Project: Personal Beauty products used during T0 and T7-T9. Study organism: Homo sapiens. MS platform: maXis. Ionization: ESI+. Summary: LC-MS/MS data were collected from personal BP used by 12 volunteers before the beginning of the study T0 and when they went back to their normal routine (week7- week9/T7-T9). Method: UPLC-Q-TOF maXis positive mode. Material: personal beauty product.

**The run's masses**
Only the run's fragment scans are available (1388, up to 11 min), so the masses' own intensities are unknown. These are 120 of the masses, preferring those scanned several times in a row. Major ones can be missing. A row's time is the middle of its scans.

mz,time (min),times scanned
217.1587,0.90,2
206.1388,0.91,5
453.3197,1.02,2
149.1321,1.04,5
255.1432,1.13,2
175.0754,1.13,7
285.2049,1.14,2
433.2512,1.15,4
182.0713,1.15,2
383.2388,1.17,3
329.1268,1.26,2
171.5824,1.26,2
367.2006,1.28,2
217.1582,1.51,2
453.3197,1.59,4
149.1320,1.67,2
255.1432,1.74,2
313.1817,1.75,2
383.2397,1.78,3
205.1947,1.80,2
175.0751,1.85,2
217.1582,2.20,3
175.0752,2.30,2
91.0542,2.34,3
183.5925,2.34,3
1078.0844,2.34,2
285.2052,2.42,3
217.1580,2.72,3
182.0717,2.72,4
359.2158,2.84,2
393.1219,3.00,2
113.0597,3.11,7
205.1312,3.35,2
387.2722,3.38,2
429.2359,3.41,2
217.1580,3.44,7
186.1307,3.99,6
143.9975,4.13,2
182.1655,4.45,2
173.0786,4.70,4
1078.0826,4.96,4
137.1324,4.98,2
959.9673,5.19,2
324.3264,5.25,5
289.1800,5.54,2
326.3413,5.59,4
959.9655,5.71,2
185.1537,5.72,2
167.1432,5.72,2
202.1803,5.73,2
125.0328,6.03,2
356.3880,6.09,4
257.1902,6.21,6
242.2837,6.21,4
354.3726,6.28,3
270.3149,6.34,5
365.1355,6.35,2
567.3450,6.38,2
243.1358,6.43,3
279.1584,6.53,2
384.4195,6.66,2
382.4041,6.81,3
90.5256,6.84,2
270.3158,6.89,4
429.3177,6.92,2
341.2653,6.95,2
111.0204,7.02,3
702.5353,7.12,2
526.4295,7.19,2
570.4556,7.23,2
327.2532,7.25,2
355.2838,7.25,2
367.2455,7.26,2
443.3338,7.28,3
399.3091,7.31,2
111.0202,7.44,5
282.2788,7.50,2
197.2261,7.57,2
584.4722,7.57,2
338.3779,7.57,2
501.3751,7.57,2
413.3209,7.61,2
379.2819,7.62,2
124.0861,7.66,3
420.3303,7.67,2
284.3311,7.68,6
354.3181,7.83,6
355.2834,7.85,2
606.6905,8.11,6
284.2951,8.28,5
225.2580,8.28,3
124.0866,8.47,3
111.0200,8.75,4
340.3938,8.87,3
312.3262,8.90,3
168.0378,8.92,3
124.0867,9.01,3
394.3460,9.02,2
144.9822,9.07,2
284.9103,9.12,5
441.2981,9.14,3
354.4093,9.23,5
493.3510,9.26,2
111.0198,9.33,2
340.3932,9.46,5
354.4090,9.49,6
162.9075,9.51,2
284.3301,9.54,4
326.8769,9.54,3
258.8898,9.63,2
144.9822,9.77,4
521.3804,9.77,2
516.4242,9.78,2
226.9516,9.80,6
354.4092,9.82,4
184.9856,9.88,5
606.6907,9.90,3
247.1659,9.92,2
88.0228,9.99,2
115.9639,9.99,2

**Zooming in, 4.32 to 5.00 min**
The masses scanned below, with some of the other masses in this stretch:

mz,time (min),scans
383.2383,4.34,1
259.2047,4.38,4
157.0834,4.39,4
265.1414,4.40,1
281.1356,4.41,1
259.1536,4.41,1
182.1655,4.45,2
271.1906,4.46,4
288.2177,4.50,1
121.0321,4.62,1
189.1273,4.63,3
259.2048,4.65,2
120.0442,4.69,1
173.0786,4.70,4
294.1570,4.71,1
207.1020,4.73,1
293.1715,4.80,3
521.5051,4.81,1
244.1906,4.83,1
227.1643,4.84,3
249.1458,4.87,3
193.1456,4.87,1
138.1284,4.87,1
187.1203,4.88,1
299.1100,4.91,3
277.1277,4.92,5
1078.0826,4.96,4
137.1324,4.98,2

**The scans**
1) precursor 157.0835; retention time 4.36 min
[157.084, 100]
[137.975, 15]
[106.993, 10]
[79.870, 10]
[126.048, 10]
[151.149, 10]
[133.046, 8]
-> Ion formula probably C6H14NaO3+. Another ion of the same compound would help confirm this.

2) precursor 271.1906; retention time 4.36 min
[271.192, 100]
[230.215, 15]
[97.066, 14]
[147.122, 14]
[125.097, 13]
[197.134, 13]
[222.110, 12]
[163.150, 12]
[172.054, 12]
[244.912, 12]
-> Ion formula probably C15H27O4+.

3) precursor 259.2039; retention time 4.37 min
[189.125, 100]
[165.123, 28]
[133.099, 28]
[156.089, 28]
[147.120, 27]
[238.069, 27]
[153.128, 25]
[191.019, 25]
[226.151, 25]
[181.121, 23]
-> Ion formula probably C18H27O+. A better scan would help confirm this. Some main peaks are unassigned, so the spectrum may be mixed.

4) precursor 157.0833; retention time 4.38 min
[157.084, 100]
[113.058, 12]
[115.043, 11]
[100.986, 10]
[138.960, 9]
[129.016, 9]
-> Ion formula probably C6H14NaO3+. Another ion of the same compound would help confirm this.

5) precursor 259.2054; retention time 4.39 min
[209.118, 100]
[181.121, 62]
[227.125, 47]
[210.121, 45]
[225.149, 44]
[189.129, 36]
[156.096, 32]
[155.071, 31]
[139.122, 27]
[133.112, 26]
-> Ion formula probably C18H27O+. A better scan would help confirm this. Some main peaks are unassigned, so the spectrum may be mixed.

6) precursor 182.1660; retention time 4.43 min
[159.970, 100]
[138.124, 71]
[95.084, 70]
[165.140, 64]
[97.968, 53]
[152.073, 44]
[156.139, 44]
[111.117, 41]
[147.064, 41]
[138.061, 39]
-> Losses from the precursor: NH3 to 165.140. Low-mass fragments fit 165.140 C10H17N2+, 111.117 C8H15+.

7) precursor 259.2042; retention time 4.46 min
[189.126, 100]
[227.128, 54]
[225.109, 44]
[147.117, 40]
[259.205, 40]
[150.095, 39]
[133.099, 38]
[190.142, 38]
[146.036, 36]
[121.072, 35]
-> Ion formula probably C18H27O+. A better scan would help confirm this. Some main peaks are unassigned, so the spectrum may be mixed.

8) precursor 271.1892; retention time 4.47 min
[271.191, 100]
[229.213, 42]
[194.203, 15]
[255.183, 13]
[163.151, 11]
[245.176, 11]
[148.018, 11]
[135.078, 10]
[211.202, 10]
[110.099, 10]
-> Ion formula probably C15H27O4+. A better scan would help confirm this.

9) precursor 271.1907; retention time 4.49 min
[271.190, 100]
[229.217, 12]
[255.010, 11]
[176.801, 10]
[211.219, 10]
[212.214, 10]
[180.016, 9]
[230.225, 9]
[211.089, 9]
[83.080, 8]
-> C15H27O4+; most likely C15H26O4 as [M+H]+. No structure assigned.

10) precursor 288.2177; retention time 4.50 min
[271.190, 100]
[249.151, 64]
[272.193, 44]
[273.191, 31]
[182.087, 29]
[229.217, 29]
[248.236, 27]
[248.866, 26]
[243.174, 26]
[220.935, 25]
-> Ion formula probably C15H30NO4+. Some main peaks are unassigned, so the spectrum may be mixed.

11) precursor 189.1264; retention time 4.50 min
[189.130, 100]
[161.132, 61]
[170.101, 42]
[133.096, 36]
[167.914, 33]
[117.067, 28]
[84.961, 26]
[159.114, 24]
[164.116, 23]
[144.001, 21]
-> Losses from the precursor: CO to 161.132.

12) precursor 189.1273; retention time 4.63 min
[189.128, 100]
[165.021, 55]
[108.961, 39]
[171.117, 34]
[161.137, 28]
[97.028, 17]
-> Ion formula probably C13H17O+. The call may need more than this one scan.

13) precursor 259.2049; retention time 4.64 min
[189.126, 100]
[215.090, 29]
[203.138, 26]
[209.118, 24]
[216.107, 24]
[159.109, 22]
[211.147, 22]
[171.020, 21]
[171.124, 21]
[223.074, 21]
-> Tentatively Versalide, CCc1cc2c(cc1C(C)=O)C(C)(C)CCC2(C)C (C18H26O, [M+H]+). Some main peaks are unassigned, so the spectrum may be mixed.

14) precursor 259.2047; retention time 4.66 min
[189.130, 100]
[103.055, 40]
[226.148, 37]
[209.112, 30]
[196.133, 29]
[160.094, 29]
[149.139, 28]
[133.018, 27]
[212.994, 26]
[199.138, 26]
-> Ion formula probably C18H27O+. A better scan would help confirm this. Some main peaks are unassigned, so the spectrum may be mixed.

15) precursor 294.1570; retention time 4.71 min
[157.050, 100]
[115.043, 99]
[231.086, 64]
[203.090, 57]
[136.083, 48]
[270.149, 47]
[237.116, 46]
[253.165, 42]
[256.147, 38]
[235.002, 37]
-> No annotation.

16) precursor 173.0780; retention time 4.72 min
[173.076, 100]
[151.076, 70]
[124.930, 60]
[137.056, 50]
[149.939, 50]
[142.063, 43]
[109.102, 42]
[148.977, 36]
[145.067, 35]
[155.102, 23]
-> Losses from the precursor: 2 H2O to 137.056.

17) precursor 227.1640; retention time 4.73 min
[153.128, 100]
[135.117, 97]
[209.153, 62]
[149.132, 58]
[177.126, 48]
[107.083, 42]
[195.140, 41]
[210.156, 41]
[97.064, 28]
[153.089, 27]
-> Losses from the precursor: H2O to 209.153. Ranked ion formulas (unconfirmed): C13H23O3+, score 0.88. If C13H23O3+: assigned ions: 209.153 C13H21O2+, 177.126 C12H17O+, 153.128 C10H17O+, 149.132 C11H17+, 135.117 C10H15+, 97.064 C6H9O+.

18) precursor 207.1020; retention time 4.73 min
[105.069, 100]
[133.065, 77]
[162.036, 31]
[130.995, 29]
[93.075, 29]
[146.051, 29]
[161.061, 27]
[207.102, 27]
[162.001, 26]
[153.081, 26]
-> C12H15O3+; most likely C12H14O3 as [M+H]+. No structure assigned. Some main peaks are unassigned, so the spectrum may be mixed.

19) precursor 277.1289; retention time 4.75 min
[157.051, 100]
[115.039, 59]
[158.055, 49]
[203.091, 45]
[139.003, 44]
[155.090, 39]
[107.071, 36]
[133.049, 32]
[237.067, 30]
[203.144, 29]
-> Tentatively Triethyl citrate, CCOC(=O)CC(O)(CC(=O)OCC)C(=O)OCC (C12H20O7, [M+H]+).

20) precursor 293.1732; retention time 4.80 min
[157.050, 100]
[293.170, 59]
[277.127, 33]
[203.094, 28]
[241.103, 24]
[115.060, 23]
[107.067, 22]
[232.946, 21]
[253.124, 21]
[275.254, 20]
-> No confident match or formula.

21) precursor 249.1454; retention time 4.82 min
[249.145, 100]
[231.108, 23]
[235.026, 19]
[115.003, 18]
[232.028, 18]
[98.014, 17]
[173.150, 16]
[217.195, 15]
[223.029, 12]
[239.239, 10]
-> Composition C13H22NaO3+; not identified further. Another ion of the same compound would help confirm this.

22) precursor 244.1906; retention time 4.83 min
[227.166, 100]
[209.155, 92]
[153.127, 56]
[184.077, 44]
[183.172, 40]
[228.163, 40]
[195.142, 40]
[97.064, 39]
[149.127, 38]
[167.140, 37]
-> Losses from the precursor: C3H9NO2 to 153.127. Ranked ion formulas (unconfirmed): C13H26NO3+, score 0.73. Top candidate: [M+H]+ of C13H25NO3. If C13H26NO3+: fragments: 227.166 C13H23O3+, 209.155 C13H21O2+, 153.127 C10H17O+, 97.064 C6H9O+.

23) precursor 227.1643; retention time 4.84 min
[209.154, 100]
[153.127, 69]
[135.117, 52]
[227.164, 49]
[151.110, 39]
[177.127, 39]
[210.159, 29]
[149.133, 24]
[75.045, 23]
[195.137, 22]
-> Composition C13H23O3+; not identified further.
Peaks:
- 75.045 C3H7O2+
- 135.117 C10H15+ (loss of C3H8O3)
- 149.133 C11H17+ (loss of C2H6O3)
- 151.110 C10H15O+ (loss of C3H8O2)
- 153.127 C10H17O+ (loss of C3H6O2)
- 177.127 C12H17O+
- 195.137 C12H19O2+ (loss of CH4O)
- 209.154 C13H21O2+ (loss of H2O)
- 227.164 precursor

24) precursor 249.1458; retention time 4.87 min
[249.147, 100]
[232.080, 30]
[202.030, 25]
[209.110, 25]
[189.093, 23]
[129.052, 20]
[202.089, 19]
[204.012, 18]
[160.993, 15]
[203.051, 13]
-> Composition C13H22NaO3+; not identified further. Another ion of the same compound would help confirm this. Some main peaks are unassigned, so the spectrum may be mixed.

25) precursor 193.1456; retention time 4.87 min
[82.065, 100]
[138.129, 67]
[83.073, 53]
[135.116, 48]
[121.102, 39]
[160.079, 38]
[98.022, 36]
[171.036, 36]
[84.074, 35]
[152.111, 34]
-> Low-mass fragments fit 138.129 C9H16N+, 121.102 C9H13+, 82.065 C5H8N+.

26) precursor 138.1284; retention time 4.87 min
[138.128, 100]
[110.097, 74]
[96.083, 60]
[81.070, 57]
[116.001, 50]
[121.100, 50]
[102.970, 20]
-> C9H16N+; most likely C9H15N as [M+H]+. No structure assigned.
Peaks:
- 81.070 C6H9+ (loss of C3H7N)
- 110.097 C7H12N+ (loss of C2H4)
- 121.100 C9H13+ (loss of NH3)
- 138.128 precursor

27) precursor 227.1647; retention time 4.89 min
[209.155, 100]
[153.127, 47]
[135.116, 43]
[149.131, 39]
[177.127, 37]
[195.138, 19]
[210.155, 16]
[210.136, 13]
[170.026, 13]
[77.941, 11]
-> Tentatively Methyl dihydrojasmonate, CCCCCC1C(=O)CCC1CC(=O)OC or a related isomer (C13H22O3, [M+H]+).
Peaks:
- 135.116 C10H15+ (loss of C3H8O3)
- 149.131 C11H17+ (loss of C2H6O3)
- 153.127 C10H17O+ (loss of C3H6O2)
- 177.127 C12H17O+
- 195.138 C12H19O2+ (loss of CH4O)
- 209.155 C13H21O2+ (loss of H2O)
Ranked candidates for C13H22O3 [M+H]+:
- Methyl dihydrojasmonate, CCCCCC1C(=O)CCC1CC(=O)OC 0.32
- CCCCC1OC2CC(CC(=O)OC)C1C2 0.05
- none of these 0.63

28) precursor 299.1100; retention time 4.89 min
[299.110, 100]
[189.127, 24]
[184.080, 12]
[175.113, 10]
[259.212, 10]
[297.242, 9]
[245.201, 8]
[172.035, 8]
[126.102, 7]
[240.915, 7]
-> Ion formula probably C12H20NaO7+. Another ion of the same compound would help confirm this.

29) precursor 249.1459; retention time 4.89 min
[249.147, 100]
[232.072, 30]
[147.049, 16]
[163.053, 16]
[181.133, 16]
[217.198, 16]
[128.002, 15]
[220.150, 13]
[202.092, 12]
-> Composition C13H22NaO3+; not identified further. Another ion of the same compound would help confirm this.

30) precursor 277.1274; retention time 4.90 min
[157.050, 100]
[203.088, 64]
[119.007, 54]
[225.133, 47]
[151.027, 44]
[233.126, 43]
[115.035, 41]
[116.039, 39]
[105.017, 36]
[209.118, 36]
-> Tentatively Triethyl citrate, CCOC(=O)CC(O)(CC(=O)OCC)C(=O)OCC (C12H20O7, [M+H]+). Some main peaks are unassigned, so the spectrum may be mixed.

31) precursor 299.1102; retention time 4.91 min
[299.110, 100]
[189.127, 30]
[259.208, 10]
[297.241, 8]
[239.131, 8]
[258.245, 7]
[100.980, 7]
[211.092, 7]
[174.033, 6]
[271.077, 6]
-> Ion formula probably C12H20NaO7+. Another ion of the same compound would help confirm this.

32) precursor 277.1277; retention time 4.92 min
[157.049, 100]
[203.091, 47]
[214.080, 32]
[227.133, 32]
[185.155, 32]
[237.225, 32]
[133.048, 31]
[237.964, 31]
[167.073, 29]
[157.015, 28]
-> Tentatively Triethyl citrate, CCOC(=O)CC(O)(CC(=O)OCC)C(=O)OCC (C12H20O7, [M+H]+). Some main peaks are unassigned, so the spectrum may be mixed.

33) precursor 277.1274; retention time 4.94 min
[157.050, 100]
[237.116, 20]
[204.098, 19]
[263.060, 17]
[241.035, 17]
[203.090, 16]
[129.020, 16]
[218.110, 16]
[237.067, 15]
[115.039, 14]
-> C12H20O7, seen as [M+H]+; assigned to Triethyl citrate, CCOC(=O)CC(O)(CC(=O)OCC)C(=O)OCC. Some main peaks are unassigned, so the spectrum may be mixed.

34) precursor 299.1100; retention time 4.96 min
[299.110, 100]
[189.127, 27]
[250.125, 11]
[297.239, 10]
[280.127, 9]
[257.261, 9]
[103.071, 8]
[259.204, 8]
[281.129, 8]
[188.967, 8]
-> Composition C12H20NaO7+; not identified further. Another ion of the same compound would help confirm this.

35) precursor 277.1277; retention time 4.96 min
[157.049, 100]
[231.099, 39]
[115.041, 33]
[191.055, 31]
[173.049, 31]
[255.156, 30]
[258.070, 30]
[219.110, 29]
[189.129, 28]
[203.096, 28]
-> Tentatively Triethyl citrate, CCOC(=O)CC(O)(CC(=O)OCC)C(=O)OCC (C12H20O7, [M+H]+). Some main peaks are unassigned, so the spectrum may be mixed.

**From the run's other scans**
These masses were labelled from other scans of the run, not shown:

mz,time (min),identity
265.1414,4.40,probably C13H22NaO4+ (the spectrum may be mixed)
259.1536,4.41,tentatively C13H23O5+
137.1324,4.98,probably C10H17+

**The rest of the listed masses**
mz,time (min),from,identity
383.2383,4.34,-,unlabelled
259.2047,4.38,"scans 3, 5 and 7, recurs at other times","tentatively C18H27O+ (the spectrum may be mixed) (perhaps background, or a peak's tail)"
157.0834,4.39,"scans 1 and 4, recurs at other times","tentatively C6H14NaO3+ (perhaps background, or a peak's tail)"
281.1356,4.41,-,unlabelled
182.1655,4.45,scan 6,unlabelled
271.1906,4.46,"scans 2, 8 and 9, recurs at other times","probably C15H26O4 [M+H]+ (perhaps background, or a peak's tail)"
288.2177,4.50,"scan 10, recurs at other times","tentatively C15H30NO4+ (the spectrum may be mixed) (perhaps background, or a peak's tail)"
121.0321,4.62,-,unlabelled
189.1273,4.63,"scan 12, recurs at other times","tentatively C13H17O+ (perhaps background, or a peak's tail)"
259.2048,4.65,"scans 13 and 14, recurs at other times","tentatively Versalide, C18H26O [M+H]+ (the spectrum may be mixed), usually a lab contaminant (perhaps background, or a peak's tail)"
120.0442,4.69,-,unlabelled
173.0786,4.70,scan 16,unlabelled
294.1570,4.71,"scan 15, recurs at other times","unlabelled (perhaps background, or a peak's tail)"
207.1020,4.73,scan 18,probably C12H14O3 [M+H]+ (the spectrum may be mixed)
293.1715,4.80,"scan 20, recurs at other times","unlabelled (perhaps background, or a peak's tail)"
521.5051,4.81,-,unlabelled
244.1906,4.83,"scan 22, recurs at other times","unlabelled (perhaps background, or a peak's tail)"
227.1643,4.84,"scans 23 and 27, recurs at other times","tentatively Methyl dihydrojasmonate or an isomer, C13H22O3 [M+H]+ (perhaps background, or a peak's tail)"
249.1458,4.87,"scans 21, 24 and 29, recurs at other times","probably C13H22NaO3+ (perhaps background, or a peak's tail)"
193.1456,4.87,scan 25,unlabelled
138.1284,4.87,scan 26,probably C9H15N [M+H]+
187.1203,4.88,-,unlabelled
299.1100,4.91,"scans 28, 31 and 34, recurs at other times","tentatively C12H20NaO7+ (perhaps background, or a peak's tail)"
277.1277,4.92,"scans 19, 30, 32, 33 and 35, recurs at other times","likely Triethyl citrate, C12H20O7 [M+H]+ (the spectrum may be mixed), usually a lab contaminant (perhaps background, or a peak's tail)"
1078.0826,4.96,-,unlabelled